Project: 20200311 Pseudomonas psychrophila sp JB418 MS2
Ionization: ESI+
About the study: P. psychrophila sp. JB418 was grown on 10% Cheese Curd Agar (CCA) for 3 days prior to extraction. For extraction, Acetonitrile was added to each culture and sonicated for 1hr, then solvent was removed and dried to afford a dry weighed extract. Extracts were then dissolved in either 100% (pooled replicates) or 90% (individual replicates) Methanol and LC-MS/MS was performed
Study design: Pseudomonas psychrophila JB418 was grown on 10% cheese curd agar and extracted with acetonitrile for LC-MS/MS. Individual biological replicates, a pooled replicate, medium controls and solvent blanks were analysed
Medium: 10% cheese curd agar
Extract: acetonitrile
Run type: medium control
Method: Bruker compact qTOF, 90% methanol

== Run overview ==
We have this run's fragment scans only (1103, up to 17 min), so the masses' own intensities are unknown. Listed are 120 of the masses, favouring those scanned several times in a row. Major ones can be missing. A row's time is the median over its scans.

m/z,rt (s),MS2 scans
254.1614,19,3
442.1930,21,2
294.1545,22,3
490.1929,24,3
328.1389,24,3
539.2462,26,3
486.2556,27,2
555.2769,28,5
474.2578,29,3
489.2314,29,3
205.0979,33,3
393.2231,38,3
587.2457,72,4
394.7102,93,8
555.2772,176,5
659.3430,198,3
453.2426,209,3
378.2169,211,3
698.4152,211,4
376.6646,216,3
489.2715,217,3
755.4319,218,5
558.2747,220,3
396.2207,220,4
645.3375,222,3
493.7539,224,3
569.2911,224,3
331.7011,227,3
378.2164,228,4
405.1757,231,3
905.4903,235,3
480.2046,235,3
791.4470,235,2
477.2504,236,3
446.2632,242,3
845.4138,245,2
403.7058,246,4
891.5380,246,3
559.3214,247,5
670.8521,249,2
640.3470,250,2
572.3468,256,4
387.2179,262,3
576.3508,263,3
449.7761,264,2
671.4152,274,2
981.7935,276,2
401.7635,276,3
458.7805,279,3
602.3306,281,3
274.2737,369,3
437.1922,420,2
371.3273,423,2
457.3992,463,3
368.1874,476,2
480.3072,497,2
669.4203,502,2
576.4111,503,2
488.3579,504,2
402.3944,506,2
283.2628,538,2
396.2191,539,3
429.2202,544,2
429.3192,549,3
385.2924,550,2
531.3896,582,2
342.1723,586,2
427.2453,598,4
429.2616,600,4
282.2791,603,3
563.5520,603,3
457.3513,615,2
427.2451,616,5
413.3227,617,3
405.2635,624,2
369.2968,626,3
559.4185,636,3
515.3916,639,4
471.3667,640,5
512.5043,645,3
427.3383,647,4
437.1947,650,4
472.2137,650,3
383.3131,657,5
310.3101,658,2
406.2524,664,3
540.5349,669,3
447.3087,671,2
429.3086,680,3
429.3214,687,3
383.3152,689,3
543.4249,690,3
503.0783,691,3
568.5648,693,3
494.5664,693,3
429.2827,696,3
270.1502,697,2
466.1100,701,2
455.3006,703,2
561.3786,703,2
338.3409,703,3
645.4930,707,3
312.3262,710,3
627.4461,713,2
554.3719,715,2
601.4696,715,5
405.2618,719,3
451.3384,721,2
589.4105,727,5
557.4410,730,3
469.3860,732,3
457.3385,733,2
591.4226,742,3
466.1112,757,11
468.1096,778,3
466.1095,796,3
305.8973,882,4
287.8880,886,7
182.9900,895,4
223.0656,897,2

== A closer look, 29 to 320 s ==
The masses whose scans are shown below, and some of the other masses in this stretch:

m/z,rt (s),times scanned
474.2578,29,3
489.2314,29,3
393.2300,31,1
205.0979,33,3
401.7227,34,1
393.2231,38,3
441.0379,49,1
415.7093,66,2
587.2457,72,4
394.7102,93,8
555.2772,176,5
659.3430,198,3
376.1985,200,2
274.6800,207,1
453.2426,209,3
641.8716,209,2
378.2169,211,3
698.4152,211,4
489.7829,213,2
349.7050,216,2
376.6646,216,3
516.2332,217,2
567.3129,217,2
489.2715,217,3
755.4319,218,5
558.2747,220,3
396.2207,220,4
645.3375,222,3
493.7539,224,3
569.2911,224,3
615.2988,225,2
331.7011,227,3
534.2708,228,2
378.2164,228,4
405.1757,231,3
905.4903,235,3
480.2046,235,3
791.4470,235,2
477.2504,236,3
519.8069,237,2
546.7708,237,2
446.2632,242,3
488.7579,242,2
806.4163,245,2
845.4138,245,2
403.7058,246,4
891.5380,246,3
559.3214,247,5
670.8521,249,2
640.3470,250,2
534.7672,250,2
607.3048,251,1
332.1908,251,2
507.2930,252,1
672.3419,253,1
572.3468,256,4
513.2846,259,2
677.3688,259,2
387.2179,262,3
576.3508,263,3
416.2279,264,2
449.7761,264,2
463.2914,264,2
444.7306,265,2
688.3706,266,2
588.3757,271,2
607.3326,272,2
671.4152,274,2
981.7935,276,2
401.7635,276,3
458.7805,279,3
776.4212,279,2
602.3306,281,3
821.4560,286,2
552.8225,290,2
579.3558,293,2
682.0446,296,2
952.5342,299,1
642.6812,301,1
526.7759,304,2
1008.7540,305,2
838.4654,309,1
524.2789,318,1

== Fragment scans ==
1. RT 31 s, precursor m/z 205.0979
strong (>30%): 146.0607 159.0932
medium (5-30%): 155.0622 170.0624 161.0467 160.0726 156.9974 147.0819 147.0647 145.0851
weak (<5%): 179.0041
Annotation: [M+H]+ of C11H12N2O2; a weak lead is Tryptophan, NC(Cc1c[nH]c2ccccc12)C(=O)O or something close to it.
Ranked candidates for C11H12N2O2 [M+H]+: 0.27 Tryptophan, NC(Cc1c[nH]c2ccccc12)C(=O)O | 0.03 Banegasine, Nc1ccccc1C1=CNC(C(=O)O)C1 | 0.70 not listed

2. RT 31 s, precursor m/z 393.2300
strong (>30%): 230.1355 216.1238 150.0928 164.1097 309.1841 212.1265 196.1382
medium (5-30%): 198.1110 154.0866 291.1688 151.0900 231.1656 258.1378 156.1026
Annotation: Low-mass fragments fit 156.1026 C8H14NO2+, 154.0866 C8H12NO2+.

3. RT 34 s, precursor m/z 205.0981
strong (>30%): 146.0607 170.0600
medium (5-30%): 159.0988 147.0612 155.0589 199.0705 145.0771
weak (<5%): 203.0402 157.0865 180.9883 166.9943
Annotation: Ion C11H13N2O2+, likely [M+H]+ of C11H12N2O2; structure open.
Ranked candidates for C11H12N2O2 [M+H]+: 0.11 Tryptophan, NC(Cc1c[nH]c2ccccc12)C(=O)O | 0.89 not listed

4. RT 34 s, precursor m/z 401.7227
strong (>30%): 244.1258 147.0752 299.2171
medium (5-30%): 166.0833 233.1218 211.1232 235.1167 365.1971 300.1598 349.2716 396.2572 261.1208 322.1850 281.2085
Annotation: Low-mass fragments fit 147.0752 C5H11N2O3+.

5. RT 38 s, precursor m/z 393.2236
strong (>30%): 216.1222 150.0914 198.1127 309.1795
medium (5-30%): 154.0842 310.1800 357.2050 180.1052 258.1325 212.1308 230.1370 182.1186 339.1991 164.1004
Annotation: Ion C17H33N2O8+, likely [M+H]+ of C17H32N2O8; structure open. Likely class: Carboxylic acids and derivatives.

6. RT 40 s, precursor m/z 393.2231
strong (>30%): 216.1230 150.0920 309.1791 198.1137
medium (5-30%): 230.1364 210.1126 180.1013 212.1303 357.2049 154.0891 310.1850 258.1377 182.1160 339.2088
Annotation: Ion C17H33N2O8+, likely [M+H]+ of C17H32N2O8; structure open. Likely class: Carboxylic acids and derivatives.

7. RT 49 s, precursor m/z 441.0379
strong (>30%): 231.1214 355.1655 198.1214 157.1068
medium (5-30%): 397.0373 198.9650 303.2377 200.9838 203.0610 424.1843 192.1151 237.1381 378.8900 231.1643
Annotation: Tentative composition C17H16BrF2N4O3+. Much of the strong signal is not assigned to this ion.

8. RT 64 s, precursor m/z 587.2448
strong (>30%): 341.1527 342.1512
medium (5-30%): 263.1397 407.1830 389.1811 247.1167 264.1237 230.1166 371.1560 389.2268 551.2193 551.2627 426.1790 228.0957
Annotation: Mass differences fit C6H12O6 to 407.1830, C12H20O10 to 263.1397.

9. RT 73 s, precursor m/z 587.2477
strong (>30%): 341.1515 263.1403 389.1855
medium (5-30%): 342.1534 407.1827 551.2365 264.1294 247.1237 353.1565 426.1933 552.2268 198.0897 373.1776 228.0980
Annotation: Mass differences fit C6H12O6 to 407.1827, C12H20O10 to 263.1403.

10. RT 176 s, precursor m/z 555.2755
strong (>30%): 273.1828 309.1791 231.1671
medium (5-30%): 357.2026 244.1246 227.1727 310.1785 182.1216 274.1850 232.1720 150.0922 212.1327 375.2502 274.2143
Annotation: Mass differences fit C12H20O10 to 231.1671. Low-mass fragments fit 150.0922 C9H12NO+.

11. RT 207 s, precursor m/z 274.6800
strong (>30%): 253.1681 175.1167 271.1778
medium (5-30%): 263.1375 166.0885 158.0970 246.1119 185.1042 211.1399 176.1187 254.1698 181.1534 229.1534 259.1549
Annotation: Unassigned.

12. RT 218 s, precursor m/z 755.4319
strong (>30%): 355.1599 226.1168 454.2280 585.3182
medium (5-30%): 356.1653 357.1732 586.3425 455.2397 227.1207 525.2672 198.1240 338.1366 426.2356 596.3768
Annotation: Ion C34H59N8O11+, likely [M+H]+ of C34H58N8O11; structure open.

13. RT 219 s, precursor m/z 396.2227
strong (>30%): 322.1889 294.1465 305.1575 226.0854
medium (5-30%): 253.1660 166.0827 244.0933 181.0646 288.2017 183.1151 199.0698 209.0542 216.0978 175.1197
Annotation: Mass differences fit C3H9NO2 to 305.1575.

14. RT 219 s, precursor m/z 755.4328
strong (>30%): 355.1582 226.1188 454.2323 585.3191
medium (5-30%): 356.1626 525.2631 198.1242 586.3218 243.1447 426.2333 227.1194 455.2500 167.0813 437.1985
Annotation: Ion C34H59N8O11+, likely [M+H]+ of C34H58N8O11; structure open.

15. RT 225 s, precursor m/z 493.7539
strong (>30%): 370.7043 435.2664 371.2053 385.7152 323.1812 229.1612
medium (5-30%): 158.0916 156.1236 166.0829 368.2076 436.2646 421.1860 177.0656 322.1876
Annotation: Low-mass fragments fit 158.0916 C6H12N3O2+, 156.1236 C6H14N5+.

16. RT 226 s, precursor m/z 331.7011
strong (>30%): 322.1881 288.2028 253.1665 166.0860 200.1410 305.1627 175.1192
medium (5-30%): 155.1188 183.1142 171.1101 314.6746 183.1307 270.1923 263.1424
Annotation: Mass differences fit NH3 to 314.6746.

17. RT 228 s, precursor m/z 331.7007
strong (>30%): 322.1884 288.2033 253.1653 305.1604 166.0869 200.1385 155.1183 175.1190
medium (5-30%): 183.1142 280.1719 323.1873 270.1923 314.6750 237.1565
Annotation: Mass differences fit NH3 to 314.6750.

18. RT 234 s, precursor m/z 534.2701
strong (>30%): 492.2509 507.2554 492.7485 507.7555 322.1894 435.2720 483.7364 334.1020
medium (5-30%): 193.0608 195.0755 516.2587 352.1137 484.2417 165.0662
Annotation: Mass differences fit H2O to 516.2587.

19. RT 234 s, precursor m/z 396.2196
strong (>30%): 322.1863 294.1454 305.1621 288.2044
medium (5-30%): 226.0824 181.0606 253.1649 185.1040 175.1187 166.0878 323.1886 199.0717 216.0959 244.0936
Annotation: Unassigned.

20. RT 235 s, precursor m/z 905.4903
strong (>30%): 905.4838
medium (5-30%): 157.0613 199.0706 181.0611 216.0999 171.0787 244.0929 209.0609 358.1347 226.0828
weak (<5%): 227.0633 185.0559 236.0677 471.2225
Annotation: Unknown.

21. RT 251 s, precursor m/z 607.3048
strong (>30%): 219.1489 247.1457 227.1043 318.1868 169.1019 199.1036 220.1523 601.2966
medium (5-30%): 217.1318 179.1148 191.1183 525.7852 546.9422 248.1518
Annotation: Low-mass fragments fit 169.1019 C13H13+.

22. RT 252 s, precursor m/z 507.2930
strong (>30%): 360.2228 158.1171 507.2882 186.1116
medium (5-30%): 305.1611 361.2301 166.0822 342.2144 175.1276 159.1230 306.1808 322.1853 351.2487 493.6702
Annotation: Tentative composition C24H39N6O6+.

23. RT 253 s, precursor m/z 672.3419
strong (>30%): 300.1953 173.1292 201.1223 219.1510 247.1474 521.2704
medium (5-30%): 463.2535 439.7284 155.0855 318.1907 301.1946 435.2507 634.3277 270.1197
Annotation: Low-mass fragments fit 155.0855 C12H11+.

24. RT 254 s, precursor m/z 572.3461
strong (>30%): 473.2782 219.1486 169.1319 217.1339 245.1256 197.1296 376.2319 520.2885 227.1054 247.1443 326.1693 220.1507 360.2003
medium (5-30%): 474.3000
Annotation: [M+H]+ of C30H45N5O6; a weak lead is CC(C)CC(NC(=O)C(Cc1ccccc1)NC(=O)C1CCCN1C(=O)C1CCCN1C(=O)C(N)C(C)C)C(=O)O or something close to it. Likely class: Polypeptides. This scan alone may not settle the call.
Ranked candidates for C30H45N5O6 [M+H]+: 0.40 CC(C)CC(NC(=O)C(Cc1ccccc1)NC(=O)C1CCCN1C(=O)C1CCCN1C(=O)C(N)C(C)C)C(=O)O | 0.03 CCC(C)C(NC(=O)C(Cc1ccccc1)NC(=O)C1CCCN1C(=O)C1CCCN1C(=O)C(N)C(C)C)C(=O)O (in silico) | 0.57 not listed

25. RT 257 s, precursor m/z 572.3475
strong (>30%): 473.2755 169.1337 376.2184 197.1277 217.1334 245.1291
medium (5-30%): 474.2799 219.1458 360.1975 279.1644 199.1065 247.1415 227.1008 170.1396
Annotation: Ion C30H46N5O6+, likely [M+H]+ of C30H45N5O6; structure open. Likely class: Polypeptides.
Ranked candidates for C30H45N5O6 [M+H]+: 0.45 CC(C)CC(NC(=O)C(Cc1ccccc1)NC(=O)C1CCCN1C(=O)C1CCCN1C(=O)C(N)C(C)C)C(=O)O | 0.04 CCC(C)C(NC(=O)C(Cc1ccccc1)NC(=O)C1CCCN1C(=O)C1CCCN1C(=O)C(N)C(C)C)C(=O)O (in silico) | 0.51 not listed

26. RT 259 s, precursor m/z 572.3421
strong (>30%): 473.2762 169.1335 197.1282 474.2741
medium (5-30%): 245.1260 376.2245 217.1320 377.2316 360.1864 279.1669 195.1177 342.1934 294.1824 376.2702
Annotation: Ion C30H46N5O6+, likely [M+H]+ of C30H45N5O6; structure open. Likely class: Polypeptides.
Ranked candidates for C30H45N5O6 [M+H]+: 0.45 CC(C)CC(NC(=O)C(Cc1ccccc1)NC(=O)C1CCCN1C(=O)C1CCCN1C(=O)C(N)C(C)C)C(=O)O | 0.04 CCC(C)C(NC(=O)C(Cc1ccccc1)NC(=O)C1CCCN1C(=O)C1CCCN1C(=O)C(N)C(C)C)C(=O)O (in silico) | 0.51 not listed

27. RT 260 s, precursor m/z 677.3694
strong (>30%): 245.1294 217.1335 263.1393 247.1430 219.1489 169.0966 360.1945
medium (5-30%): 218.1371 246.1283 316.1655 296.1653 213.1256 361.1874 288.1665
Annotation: [M+H]+ of C36H48N6O7; probably CC(NC(=O)C(NC(=O)C(N)Cc1ccccc1)C(C)C)C(=O)N1CCCC1C(=O)NC(Cc1ccccc1)C(=O)N1CCCC1C(=O)O or a near isomer. Likely class: Polypeptides.

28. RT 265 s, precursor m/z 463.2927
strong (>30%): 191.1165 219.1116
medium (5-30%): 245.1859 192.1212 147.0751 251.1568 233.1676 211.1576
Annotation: Ion C24H39N4O5+, likely [M+H]+ of C24H38N4O5; structure open.

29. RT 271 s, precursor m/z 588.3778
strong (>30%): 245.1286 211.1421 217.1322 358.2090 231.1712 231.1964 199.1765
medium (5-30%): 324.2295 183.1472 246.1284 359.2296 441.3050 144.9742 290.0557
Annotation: Tentative composition C31H50N5O6+.

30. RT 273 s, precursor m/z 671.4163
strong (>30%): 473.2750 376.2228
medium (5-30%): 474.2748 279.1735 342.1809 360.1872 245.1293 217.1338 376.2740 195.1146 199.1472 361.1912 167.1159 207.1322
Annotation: [M+H]+ of C35H54N6O7; a weak lead is CC(C)CC(NC(=O)C(Cc1ccccc1)NC(=O)C1CCCN1C(=O)C1CCCN1C(=O)C(NC(=O)C(N)C(C)C)C(C)C)C(=O)O or something close to it. Likely class: Polypeptides.

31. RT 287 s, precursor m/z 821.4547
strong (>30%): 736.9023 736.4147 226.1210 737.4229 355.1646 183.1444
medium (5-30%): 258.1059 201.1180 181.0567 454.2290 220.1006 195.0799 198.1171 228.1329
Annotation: No annotation.

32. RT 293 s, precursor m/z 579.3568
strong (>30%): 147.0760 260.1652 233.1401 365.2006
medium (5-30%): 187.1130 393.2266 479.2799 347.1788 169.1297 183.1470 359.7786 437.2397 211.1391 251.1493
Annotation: Low-mass fragments fit 147.0760 C5H11N2O3+.

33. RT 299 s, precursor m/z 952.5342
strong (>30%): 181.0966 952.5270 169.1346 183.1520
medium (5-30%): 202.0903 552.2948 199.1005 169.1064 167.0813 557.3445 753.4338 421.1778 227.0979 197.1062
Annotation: Low-mass fragments fit 169.1346 C9H17N2O+.

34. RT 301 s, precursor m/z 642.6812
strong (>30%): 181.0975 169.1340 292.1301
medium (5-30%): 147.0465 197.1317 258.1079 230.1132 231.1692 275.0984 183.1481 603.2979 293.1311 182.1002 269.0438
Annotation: Low-mass fragments fit 169.1340 C9H17N2O+.

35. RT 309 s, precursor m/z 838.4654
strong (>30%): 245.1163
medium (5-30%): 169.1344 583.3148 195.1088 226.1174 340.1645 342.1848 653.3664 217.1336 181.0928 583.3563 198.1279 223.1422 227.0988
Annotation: Low-mass fragments fit 169.1344 C9H17N2O+.

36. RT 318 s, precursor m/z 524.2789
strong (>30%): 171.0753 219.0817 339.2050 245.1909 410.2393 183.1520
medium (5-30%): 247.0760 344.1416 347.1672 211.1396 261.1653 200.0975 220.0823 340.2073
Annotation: Formula candidates: C26H42N3O6S+, score 0.25.

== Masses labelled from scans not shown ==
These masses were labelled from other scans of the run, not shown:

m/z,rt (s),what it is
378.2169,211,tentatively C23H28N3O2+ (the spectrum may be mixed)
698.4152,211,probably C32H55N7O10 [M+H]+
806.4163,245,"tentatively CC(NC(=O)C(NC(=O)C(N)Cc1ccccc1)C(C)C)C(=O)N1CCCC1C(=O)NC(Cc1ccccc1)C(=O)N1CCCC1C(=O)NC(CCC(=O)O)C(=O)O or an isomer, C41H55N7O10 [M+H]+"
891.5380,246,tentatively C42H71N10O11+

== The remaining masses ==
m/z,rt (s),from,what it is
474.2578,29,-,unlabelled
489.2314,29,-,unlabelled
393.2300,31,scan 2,unlabelled
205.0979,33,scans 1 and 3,"tentatively Tryptophan or an isomer, C11H12N2O2 [M+H]+"
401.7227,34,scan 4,unlabelled
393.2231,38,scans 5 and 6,probably C17H32N2O8 [M+H]+
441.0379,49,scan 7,tentatively C17H16BrF2N4O3+ (the spectrum may be mixed)
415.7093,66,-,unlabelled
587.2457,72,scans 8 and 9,unlabelled
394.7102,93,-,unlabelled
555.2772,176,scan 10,unlabelled
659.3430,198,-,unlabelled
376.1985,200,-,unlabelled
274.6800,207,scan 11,unlabelled
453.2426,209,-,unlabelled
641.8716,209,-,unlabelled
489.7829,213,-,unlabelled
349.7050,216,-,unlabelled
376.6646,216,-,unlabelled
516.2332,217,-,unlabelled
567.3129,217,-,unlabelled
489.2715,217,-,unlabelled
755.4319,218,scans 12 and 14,probably C34H58N8O11 [M+H]+
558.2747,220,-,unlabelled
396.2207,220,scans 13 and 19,unlabelled
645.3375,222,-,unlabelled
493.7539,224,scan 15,unlabelled
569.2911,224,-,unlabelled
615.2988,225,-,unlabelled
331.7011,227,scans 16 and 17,unlabelled
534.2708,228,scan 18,unlabelled
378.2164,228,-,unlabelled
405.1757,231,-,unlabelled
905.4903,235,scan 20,unlabelled
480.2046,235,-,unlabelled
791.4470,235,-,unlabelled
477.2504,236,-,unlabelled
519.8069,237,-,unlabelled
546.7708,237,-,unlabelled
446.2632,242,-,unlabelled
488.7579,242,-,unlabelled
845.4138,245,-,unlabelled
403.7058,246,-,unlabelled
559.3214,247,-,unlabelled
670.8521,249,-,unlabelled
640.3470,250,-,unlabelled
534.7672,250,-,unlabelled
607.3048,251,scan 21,unlabelled
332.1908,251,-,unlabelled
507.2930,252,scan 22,tentatively C24H39N6O6+
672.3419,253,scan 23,unlabelled
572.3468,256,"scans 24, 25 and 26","tentatively CC(C)CC(NC(=O)C(Cc1ccccc1)NC(=O)C1CCCN1C(=O)C1CCCN1C(=O)C(N)C(C)C)C(=O)O or an isomer, C30H45N5O6 [M+H]+"
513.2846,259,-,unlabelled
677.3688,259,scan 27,"likely CC(NC(=O)C(NC(=O)C(N)Cc1ccccc1)C(C)C)C(=O)N1CCCC1C(=O)NC(Cc1ccccc1)C(=O)N1CCCC1C(=O)O or an isomer, C36H48N6O7 [M+H]+"
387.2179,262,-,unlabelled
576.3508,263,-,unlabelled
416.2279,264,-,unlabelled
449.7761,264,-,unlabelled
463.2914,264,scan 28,probably C24H38N4O5 [M+H]+
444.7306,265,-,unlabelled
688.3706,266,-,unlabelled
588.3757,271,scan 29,tentatively C31H50N5O6+
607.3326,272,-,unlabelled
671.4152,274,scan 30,"tentatively CC(C)CC(NC(=O)C(Cc1ccccc1)NC(=O)C1CCCN1C(=O)C1CCCN1C(=O)C(NC(=O)C(N)C(C)C)C(C)C)C(=O)O or an isomer, C35H54N6O7 [M+H]+"
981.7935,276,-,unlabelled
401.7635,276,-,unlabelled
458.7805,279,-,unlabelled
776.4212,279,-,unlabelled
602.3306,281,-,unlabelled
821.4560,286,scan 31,unlabelled
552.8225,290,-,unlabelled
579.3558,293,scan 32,unlabelled
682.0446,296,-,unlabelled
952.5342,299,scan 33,unlabelled
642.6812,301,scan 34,unlabelled
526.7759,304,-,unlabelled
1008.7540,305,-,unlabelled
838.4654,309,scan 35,unlabelled
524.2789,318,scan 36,unlabelled